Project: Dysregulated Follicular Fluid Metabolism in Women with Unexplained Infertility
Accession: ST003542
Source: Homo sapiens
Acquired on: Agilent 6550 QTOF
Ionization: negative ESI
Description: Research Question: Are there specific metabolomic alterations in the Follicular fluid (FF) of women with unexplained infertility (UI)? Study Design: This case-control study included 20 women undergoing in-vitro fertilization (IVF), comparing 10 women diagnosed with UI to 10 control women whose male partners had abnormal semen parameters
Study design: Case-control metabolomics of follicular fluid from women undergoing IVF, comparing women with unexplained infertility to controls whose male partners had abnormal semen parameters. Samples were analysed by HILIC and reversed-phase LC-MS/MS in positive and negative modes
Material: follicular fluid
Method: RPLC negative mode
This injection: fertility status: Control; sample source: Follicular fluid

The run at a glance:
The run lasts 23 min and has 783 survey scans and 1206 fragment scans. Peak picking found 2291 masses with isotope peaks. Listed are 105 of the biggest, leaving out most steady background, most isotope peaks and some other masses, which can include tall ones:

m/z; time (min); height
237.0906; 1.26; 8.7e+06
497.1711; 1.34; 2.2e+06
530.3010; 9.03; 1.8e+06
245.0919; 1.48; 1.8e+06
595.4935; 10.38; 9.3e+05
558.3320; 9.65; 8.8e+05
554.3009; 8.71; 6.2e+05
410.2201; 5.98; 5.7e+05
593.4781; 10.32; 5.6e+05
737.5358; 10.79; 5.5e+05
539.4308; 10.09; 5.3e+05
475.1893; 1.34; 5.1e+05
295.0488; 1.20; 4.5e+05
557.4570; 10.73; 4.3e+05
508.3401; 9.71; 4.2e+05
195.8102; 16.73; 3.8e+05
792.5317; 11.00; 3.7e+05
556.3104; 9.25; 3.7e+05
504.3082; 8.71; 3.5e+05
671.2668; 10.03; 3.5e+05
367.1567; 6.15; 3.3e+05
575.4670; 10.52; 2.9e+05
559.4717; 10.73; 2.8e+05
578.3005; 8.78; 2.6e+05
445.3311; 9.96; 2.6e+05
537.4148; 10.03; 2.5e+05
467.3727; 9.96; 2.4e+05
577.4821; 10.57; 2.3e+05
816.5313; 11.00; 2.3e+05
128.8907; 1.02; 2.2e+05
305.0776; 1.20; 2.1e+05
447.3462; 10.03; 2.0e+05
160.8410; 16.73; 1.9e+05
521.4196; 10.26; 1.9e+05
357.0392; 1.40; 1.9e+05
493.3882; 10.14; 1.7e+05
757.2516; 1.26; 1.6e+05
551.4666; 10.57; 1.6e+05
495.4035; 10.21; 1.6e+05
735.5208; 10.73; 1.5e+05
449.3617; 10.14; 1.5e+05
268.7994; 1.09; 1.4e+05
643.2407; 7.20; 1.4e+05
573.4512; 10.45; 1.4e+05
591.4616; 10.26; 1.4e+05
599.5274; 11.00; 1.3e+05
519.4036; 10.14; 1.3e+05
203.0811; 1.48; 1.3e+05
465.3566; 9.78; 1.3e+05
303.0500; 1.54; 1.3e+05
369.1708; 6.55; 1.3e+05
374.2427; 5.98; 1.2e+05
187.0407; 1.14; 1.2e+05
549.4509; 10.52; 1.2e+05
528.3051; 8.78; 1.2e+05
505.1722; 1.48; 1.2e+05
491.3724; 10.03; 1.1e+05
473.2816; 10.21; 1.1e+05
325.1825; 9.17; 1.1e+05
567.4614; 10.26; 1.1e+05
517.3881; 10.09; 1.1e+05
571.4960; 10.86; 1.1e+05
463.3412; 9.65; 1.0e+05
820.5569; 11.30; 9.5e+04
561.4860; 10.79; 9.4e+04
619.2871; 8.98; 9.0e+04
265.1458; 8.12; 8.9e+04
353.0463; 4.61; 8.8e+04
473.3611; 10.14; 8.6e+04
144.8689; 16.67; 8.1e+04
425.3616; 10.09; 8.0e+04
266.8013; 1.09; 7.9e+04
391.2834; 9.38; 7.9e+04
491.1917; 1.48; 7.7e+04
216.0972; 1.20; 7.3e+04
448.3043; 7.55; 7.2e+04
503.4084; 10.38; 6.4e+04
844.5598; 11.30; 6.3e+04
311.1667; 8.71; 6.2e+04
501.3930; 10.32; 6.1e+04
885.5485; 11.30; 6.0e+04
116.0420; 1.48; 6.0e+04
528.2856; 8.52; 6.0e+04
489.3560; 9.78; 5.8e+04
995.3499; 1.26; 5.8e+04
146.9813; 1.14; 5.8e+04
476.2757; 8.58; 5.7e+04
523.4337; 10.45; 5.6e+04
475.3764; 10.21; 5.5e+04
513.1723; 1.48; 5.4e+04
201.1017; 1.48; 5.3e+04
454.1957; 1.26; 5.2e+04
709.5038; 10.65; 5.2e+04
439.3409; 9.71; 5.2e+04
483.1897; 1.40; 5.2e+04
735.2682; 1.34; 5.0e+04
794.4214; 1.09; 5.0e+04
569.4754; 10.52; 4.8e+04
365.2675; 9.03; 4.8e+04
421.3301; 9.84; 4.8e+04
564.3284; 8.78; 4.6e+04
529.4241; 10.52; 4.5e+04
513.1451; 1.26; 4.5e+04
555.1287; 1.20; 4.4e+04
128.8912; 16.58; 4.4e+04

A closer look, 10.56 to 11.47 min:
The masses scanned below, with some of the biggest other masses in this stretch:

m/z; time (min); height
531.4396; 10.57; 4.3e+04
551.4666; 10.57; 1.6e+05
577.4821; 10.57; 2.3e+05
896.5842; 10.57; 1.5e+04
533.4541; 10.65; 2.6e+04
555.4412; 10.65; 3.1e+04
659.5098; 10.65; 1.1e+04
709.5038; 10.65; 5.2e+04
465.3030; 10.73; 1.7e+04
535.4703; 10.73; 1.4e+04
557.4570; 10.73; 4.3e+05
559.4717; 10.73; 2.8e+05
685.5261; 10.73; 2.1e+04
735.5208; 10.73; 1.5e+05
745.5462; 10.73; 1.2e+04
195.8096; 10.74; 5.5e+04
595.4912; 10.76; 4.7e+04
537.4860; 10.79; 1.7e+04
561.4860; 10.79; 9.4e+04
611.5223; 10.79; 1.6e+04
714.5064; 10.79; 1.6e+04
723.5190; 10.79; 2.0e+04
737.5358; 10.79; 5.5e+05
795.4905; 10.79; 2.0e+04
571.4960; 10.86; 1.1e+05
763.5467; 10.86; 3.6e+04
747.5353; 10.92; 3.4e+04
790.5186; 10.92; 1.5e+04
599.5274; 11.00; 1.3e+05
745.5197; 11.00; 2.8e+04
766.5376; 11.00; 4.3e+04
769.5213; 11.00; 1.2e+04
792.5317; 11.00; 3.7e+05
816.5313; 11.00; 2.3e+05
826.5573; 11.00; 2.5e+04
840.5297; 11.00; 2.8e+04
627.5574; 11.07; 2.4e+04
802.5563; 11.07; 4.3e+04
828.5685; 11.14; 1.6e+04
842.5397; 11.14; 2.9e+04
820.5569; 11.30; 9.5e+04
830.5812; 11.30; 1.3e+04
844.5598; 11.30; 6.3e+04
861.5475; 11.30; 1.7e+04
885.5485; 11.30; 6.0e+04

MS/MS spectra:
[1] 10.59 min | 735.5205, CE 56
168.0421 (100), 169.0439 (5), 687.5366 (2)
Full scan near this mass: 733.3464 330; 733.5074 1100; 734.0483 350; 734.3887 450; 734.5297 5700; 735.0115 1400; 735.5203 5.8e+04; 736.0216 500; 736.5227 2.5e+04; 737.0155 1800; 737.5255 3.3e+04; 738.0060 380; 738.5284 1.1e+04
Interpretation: A weak lead: SM 34:2;O2, C39H77N2O6P, [M+Cl]-. A better scan would help confirm this. (p = 0.67)

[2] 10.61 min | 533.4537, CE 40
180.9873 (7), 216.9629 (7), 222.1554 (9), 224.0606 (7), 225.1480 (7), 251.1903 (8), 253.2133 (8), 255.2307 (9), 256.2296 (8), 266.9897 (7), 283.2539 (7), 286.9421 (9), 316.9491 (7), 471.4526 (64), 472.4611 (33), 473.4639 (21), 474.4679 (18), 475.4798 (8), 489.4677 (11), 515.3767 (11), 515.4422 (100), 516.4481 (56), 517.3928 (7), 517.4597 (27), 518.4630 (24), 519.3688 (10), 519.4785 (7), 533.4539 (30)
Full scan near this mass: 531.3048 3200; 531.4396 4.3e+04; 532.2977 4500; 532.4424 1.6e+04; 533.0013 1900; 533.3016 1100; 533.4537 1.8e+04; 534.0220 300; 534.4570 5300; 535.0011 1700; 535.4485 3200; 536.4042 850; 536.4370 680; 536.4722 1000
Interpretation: Composition C34H61O4-; not identified further. (p = 0.90).
Peak formulas, by exact mass: 225.1480 C13H21O3- | 255.2307 C16H31O2- | 471.4526 C33H59O- (loss of CH2O3) | 472.4611 C33H60O-• | 515.4422 C34H59O3- (loss of H2O) | 516.4481 C34H60O3-• | 533.4539 C34H61O4- (precursor)

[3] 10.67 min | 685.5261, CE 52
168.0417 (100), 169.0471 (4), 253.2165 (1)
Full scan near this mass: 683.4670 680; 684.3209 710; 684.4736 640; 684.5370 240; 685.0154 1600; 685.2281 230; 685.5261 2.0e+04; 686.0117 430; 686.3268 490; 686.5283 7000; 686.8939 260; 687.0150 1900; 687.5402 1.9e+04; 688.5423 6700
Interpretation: Likely the lipid SM 33:2;O2 (C38H75N2O6P, [M-H]-). (p = 0.84).
Peak formulas, by exact mass: 168.0417 C4H11NO4P-

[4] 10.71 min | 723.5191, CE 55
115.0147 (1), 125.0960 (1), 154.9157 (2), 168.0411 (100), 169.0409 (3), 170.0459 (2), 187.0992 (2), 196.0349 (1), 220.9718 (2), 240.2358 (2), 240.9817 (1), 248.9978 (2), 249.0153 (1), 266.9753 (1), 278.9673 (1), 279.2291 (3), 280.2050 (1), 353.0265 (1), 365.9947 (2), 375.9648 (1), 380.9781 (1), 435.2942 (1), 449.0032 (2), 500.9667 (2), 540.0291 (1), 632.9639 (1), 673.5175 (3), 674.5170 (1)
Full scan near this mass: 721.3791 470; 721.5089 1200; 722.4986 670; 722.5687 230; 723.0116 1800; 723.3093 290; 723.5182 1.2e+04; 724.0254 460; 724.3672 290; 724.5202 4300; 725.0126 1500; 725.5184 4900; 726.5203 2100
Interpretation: Formula candidates: C38H77ClN2O6P-, score 0.10. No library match.

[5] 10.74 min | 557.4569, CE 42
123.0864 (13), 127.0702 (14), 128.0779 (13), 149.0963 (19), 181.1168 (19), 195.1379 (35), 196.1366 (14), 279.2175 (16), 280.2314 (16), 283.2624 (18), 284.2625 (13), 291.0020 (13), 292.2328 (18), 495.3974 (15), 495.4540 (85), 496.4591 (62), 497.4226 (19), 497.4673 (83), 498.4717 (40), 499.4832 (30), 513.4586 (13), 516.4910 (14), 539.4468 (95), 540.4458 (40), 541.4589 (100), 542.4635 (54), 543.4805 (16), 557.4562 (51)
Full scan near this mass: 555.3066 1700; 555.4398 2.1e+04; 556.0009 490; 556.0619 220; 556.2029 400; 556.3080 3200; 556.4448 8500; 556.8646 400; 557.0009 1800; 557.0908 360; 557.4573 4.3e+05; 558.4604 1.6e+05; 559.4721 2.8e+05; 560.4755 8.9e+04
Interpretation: Losses from the precursor: H2O to 539.4468. Small ions: 149.0963 C10H13O-. No confident formula. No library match.

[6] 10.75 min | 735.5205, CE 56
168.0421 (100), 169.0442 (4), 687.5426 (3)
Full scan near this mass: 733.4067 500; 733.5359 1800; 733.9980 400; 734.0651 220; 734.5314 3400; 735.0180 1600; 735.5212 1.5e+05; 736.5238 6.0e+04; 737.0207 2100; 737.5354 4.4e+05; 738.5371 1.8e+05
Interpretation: A weak lead: SM 34:2;O2, C39H77N2O6P, [M+Cl]-. A better scan would help confirm this. (p = 0.67)

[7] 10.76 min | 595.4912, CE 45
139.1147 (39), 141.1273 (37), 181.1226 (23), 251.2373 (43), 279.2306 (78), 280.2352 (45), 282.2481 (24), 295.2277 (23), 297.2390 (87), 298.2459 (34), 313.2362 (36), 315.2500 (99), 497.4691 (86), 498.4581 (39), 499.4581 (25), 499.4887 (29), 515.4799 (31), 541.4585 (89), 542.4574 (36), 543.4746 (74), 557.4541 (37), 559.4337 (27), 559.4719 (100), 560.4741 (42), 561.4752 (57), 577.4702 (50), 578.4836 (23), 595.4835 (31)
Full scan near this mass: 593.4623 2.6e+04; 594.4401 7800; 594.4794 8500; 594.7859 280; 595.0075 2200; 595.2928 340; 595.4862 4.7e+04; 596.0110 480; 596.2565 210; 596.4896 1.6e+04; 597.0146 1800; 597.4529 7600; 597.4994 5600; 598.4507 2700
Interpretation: Tentative composition C36H67O6-.

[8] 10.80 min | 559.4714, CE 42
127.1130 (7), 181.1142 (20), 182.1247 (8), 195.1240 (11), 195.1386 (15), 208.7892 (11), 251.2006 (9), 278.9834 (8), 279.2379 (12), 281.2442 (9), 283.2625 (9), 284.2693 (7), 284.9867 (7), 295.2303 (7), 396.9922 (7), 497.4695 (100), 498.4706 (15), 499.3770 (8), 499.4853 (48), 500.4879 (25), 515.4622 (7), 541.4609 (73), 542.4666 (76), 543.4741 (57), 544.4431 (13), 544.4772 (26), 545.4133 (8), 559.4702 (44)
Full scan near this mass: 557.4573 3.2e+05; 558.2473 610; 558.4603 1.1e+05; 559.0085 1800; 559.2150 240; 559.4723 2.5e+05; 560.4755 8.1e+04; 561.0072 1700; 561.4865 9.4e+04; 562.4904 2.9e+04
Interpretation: Tentative composition C36H63O4-. Another ion of the same compound would help confirm this. (p = 0.51).
Peak formulas, by exact mass: 251.2006 C16H27O2- | 283.2625 C18H35O2- | 497.4695 C35H61O- (loss of CH2O3) | 541.4609 C36H61O3- (loss of H2O) | 542.4666 C36H62O3-• | 544.4431 C35H60O4-• | 559.4702 C36H63O4- (precursor)

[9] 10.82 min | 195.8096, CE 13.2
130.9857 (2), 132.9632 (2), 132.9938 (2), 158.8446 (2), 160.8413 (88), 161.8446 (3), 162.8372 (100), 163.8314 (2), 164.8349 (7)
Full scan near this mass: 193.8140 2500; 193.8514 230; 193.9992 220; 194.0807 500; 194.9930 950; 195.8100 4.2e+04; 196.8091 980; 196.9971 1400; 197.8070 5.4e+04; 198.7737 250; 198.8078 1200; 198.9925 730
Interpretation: Reads as inorganic or metal-containing ion. (p = 0.80)

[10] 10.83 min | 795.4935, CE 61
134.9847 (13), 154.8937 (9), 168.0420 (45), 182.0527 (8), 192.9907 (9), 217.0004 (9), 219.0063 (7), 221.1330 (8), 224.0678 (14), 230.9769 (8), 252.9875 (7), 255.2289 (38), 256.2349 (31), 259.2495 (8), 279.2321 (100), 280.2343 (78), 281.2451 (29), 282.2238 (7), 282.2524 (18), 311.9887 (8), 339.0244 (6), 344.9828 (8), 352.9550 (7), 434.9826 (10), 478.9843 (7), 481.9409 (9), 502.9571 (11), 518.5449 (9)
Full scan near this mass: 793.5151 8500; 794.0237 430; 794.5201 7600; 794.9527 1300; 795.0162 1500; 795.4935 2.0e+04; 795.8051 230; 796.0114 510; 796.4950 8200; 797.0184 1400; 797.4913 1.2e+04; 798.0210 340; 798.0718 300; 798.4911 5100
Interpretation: No confident formula. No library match.

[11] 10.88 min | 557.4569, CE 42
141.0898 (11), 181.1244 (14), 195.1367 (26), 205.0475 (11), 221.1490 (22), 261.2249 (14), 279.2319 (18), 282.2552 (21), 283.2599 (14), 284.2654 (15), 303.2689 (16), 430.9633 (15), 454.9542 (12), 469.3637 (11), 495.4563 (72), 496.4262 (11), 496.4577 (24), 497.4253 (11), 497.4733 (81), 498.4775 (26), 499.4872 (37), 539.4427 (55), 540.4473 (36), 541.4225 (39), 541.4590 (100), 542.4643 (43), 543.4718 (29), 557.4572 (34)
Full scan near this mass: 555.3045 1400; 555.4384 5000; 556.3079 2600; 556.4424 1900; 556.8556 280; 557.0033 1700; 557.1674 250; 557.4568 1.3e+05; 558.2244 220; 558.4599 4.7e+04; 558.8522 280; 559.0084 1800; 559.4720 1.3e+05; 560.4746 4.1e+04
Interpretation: Formula candidates: C33H65O4S-, score 0.83. Top candidate: [M-H]- of C33H66O4S. Assuming C33H65O4S-: assigned ions: 541.4225 C32H61O4S-, 539.4427 C33H63O3S-, 495.4563 C32H63OS-, 303.2689 C18H39OS-, 279.2319 C18H31O2-, 261.2249 C15H33OS-, 195.1367 C12H19O2-. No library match.

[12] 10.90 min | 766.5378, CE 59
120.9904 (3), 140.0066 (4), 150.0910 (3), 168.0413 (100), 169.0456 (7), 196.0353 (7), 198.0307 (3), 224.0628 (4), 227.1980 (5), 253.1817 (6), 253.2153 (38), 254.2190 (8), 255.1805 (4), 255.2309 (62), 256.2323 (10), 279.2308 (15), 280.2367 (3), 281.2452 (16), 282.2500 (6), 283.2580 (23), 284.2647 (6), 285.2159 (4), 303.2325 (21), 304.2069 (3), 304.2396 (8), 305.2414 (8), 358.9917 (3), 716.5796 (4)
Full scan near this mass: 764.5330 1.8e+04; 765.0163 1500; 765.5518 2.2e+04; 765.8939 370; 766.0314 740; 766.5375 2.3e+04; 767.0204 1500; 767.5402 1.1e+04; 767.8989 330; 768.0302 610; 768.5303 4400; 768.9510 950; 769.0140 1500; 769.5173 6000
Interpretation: Tentatively CCCCCC=CCC=CCC=CCC=CCCCC(=O)OC(COC(=O)CCCCCCCCCCCCCCC)COP(=O)(O)OCCN(C)C or a related isomer (C43H78NO8P, [M-H]-). (p = 0.52). Class: Glycerophospholipids.
Peak formulas, by exact mass: 168.0413 C4H11NO4P- | 196.0353 C5H11NO5P- | 253.2153 C16H29O2- | 255.2309 C16H31O2- | 279.2308 C18H31O2- | 281.2452 C18H33O2-
Chance of each structure for C43H78NO8P [M-H]-: CCCCCC=CCC=CCC=CCC=CCCCC(=O)OC(COC(=O)CCCCCCCCCCCCCCC)COP(=O)(O)OCCN(C)C (4%) | CCCCCC=CCC=CCC=CCCCCCCC(=O)OCC(COP(=O)(O)OCCN(C)C)OC(=O)CCCCCCCC=CCCCCCC (4%) | CCC=CCC=CCC=CCCCCCCCC(=O)OCC(COP(=O)(O)OCCN(C)C)OC(=O)CCCCCCCC=CCCCCCCCC (4%) | something else (88%)

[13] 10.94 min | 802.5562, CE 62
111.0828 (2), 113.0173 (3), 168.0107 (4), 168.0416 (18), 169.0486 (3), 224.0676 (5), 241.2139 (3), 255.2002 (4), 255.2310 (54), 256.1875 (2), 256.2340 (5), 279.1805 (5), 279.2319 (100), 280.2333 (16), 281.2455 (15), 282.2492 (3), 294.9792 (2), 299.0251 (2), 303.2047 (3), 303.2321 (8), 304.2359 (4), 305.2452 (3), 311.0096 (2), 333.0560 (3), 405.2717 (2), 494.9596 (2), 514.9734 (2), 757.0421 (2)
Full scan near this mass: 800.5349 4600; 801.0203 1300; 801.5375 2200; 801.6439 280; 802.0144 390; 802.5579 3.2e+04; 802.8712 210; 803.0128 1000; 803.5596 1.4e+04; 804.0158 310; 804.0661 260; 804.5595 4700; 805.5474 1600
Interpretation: [M+HCOO]- of PC 34:2, C42H80NO8P. (p = 0.93).
Peak formulas, by exact mass: 168.0416 C4H11NO4P- | 224.0676 C7H15NO5P- | 255.2310 C16H31O2- | 279.1805 C13H27O6- | 279.2319 C18H31O2- | 281.2455 C18H33O2- | 303.2321 C20H31O2-

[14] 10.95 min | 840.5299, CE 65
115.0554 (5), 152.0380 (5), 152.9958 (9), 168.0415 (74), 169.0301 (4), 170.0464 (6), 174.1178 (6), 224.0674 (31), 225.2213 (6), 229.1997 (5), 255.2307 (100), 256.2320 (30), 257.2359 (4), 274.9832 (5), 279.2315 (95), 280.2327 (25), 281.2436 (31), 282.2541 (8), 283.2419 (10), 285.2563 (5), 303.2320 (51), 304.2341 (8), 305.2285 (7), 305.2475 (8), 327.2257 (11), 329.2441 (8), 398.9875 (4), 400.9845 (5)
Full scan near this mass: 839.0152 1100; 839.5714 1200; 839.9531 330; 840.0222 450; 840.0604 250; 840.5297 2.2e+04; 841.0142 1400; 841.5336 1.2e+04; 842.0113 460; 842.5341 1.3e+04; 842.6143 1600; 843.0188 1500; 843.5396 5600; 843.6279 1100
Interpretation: Tentative composition C45H79NO11P-. (p = 0.53).
Peak formulas, by exact mass: 168.0415 C4H11NO4P- | 224.0674 C7H15NO5P- | 225.2213 C15H29O- | 255.2307 C16H31O2- | 279.2315 C18H31O2- | 283.2419 C21H31- | 285.2563 C21H33- | 303.2320 C20H31O2- | 305.2475 C20H33O2- | 329.2441 C22H33O2-

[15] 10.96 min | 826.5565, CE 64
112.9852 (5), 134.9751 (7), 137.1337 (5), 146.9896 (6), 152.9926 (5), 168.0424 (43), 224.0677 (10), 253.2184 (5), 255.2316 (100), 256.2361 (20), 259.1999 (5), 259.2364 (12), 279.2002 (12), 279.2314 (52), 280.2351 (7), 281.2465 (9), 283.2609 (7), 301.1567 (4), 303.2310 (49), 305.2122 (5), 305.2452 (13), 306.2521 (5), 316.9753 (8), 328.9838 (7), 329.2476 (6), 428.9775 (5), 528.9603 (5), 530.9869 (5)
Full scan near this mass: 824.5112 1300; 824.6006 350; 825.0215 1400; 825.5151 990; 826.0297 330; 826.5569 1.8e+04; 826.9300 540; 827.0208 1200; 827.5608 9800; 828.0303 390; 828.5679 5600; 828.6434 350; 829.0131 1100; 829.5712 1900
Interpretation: Likely the lipid PC 36:4 (C44H80NO8P, [M+HCOO]-). (p = 0.76).
Peak formulas, by exact mass: 168.0424 C4H11NO4P- | 224.0677 C7H15NO5P- | 255.2316 C16H31O2- | 279.2314 C18H31O2- | 281.2465 C18H33O2- | 283.2609 C18H35O2- | 303.2310 C20H31O2- | 305.2452 C20H33O2- | 329.2476 C22H33O2-

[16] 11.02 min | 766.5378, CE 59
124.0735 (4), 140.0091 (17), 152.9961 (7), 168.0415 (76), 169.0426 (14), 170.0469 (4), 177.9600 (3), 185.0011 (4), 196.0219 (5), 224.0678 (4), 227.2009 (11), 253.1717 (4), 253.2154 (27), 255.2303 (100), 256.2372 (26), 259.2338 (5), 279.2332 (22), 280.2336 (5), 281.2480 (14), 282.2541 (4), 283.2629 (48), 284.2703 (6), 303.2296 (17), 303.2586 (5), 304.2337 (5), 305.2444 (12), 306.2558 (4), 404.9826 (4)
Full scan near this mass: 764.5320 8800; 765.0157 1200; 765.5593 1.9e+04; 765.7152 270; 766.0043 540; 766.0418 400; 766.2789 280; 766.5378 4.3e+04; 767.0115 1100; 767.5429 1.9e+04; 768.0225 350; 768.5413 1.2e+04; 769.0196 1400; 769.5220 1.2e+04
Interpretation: Tentatively CCCCCC=CCC=CCC=CCC=CCCCC(=O)OC(COC(=O)CCCCCCCCCCCCCCC)COP(=O)(O)OCCN(C)C or a related isomer (C43H78NO8P, [M-H]-). (p = 0.52). Class: Glycerophospholipids.
Peak formulas, by exact mass: 168.0415 C4H11NO4P- | 227.2009 C14H27O2- | 253.2154 C16H29O2- | 255.2303 C16H31O2- | 283.2629 C18H35O2- | 303.2296 C20H31O2- | 305.2444 C20H33O2-
Chance of each structure for C43H78NO8P [M-H]-: CCCCCC=CCC=CCC=CCC=CCCCC(=O)OC(COC(=O)CCCCCCCCCCCCCCC)COP(=O)(O)OCCN(C)C (4%) | CCCCCC=CCC=CCC=CCCCCCCC(=O)OCC(COP(=O)(O)OCCN(C)C)OC(=O)CCCCCCCC=CCCCCCC (4%) | CCC=CCC=CCC=CCCCCCCCC(=O)OCC(COP(=O)(O)OCCN(C)C)OC(=O)CCCCCCCC=CCCCCCCCC (4%) | something else (88%)

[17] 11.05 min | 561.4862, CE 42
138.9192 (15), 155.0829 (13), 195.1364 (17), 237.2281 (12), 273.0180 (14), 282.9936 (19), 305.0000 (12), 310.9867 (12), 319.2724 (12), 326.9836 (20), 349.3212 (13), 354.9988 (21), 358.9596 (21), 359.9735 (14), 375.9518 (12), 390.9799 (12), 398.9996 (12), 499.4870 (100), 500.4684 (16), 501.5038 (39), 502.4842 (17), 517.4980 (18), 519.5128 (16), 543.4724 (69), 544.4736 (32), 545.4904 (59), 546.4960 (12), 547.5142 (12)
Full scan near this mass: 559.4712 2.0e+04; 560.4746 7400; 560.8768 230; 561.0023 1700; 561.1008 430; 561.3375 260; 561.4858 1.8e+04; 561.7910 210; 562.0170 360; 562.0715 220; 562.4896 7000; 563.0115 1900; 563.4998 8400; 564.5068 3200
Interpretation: Tentative composition C36H65O4-. Much of the strong signal is not assigned to this ion.

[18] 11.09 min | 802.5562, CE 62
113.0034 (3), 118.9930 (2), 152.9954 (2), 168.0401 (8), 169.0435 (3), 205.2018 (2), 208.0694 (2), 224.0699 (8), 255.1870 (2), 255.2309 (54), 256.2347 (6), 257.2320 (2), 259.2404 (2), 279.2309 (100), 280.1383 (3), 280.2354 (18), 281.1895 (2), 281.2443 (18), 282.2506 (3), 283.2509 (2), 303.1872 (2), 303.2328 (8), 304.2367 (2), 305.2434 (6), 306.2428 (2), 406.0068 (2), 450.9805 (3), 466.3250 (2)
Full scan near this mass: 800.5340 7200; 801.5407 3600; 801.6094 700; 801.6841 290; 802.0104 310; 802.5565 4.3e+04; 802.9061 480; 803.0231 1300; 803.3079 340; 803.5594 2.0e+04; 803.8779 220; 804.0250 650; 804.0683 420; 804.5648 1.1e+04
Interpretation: [M+HCOO]- of PC 34:2, C42H80NO8P. (p = 0.94).
Peak formulas, by exact mass: 224.0699 C14H10NO2- | 255.2309 C16H31O2- | 279.2309 C18H31O2-

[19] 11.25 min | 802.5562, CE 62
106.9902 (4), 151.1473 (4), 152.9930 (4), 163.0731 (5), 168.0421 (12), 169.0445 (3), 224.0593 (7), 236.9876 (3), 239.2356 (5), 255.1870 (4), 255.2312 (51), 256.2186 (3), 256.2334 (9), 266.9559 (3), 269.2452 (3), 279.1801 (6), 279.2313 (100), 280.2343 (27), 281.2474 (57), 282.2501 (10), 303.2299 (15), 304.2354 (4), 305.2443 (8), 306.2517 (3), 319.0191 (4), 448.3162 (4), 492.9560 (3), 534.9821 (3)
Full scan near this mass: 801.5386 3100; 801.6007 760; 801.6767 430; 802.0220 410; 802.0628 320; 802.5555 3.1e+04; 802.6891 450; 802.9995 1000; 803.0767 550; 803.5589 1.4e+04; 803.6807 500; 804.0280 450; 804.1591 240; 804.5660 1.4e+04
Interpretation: [M+HCOO]- of PC 34:2, C42H80NO8P. (p = 0.93).
Peak formulas, by exact mass: 151.1473 C11H19- | 168.0421 C4H11NO4P- | 239.2356 C16H31O- | 255.2312 C16H31O2- | 279.1801 C13H27O6- | 279.2313 C18H31O2- | 281.2474 C18H33O2- | 303.2299 C20H31O2- | 305.2443 C20H33O2-

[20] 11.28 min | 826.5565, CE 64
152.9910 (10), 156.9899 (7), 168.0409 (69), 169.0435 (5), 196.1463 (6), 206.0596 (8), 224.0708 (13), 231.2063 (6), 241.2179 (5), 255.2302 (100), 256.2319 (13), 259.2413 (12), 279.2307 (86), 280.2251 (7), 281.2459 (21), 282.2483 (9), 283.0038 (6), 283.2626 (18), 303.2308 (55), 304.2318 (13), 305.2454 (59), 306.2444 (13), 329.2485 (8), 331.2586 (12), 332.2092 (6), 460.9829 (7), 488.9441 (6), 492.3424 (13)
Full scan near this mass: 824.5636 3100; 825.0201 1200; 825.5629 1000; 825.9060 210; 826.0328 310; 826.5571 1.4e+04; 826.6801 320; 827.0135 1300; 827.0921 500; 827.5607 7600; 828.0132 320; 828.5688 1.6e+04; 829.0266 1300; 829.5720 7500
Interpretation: Composition C45H81NO10P-; not identified further. (p = 0.96). Class: Glycerophospholipids.
Peak formulas, by exact mass: 156.9899 C2H6O6P- | 168.0409 C4H11NO4P- | 206.0596 C14H8NO- | 224.0708 C14H10NO2- | 255.2302 C16H31O2- | 259.2413 C19H31- | 279.2307 C18H31O2- | 280.2251 C17H30NO2- | 281.2459 C18H33O2- | 283.2626 C18H35O2- | 303.2308 C20H31O2- | 305.2454 C20H33O2- | 492.3424 C25H51NO6P-

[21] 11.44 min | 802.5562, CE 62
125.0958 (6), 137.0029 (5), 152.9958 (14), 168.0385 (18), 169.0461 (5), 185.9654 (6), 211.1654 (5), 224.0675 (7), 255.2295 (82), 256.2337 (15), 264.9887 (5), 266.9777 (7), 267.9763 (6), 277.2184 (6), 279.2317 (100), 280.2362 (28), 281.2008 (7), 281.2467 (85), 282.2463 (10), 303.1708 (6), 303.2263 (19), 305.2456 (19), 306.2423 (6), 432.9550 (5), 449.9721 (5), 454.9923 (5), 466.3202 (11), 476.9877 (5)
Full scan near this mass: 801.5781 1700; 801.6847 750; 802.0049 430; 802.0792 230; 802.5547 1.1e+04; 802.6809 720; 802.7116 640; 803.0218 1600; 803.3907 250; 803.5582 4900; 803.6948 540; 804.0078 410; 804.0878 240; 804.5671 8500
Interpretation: [M+HCOO]- of PC 34:2, C42H80NO8P. (p = 0.92).
Peak formulas, by exact mass: 125.0958 C8H13O- | 224.0675 C7H15NO5P- | 255.2295 C16H31O2- | 264.9887 C11H6O6P- | 279.2317 C18H31O2- | 281.2467 C18H33O2- | 303.1708 C15H28O4P- | 305.2456 C20H33O2- | 306.2423 C19H32NO2- | 466.3202 C27H47O4P-•

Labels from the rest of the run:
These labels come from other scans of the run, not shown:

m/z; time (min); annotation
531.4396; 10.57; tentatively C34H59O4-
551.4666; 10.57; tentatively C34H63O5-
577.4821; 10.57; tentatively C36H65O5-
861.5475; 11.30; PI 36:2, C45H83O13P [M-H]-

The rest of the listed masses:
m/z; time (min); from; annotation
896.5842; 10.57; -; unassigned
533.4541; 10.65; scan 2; C34H61O4-
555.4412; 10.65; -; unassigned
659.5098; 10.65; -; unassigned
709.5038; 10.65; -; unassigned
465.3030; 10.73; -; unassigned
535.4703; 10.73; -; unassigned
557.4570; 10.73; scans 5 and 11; unassigned
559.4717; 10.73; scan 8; tentatively C36H63O4-
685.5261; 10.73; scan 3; likely SM 33:2;O2, C38H75N2O6P [M-H]-
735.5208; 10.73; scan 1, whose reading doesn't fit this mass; unassigned
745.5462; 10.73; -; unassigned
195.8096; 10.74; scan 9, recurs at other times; probably an inorganic or metal-containing ion (perhaps background, or a peak's tail)
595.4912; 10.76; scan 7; tentatively C36H67O6-
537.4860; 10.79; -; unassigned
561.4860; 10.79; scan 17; tentatively C36H65O4- (the spectrum may be mixed)
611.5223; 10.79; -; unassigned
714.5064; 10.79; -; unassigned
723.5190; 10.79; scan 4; unassigned
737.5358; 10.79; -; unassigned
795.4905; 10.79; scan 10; unassigned
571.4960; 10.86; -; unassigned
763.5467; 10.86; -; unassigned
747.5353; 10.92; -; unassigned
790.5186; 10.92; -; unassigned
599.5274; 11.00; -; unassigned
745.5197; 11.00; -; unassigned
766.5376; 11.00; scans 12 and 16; tentatively CCCCCC=CCC=CCC=CCC=CCCCC(=O)OC(COC(=O)CCCCCCCCCCCCCCC)COP(=O)(O)OCCN(C)C or an isomer, C43H78NO8P [M-H]-
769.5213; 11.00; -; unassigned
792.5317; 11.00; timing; probably [M+Cl]- of the molecule that gives 802.5563 (PC 34:2)
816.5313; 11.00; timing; probably [M+Cl]- of the molecule that gives 826.5573 (likely PC 36:4)
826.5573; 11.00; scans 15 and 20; likely PC 36:4, C44H80NO8P [M+HCOO]-
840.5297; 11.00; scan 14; tentatively C45H79NO11P-
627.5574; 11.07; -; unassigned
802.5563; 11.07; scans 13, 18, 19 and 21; PC 34:2, C42H80NO8P [M+HCOO]-
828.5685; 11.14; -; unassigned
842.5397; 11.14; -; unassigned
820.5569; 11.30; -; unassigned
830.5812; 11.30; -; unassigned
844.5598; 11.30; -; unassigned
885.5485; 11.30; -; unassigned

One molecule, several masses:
- At 11.00 min, 2 masses probably come from one molecule, likely PC 36:4 (C44H80NO8P): 826.5573 [M+HCOO]- and 816.5313 [M+Cl]-.
- At 11.07 min, 2 masses probably come from one molecule, PC 34:2 (C42H80NO8P): 802.5563 [M+HCOO]- and 792.5317 [M+Cl]-.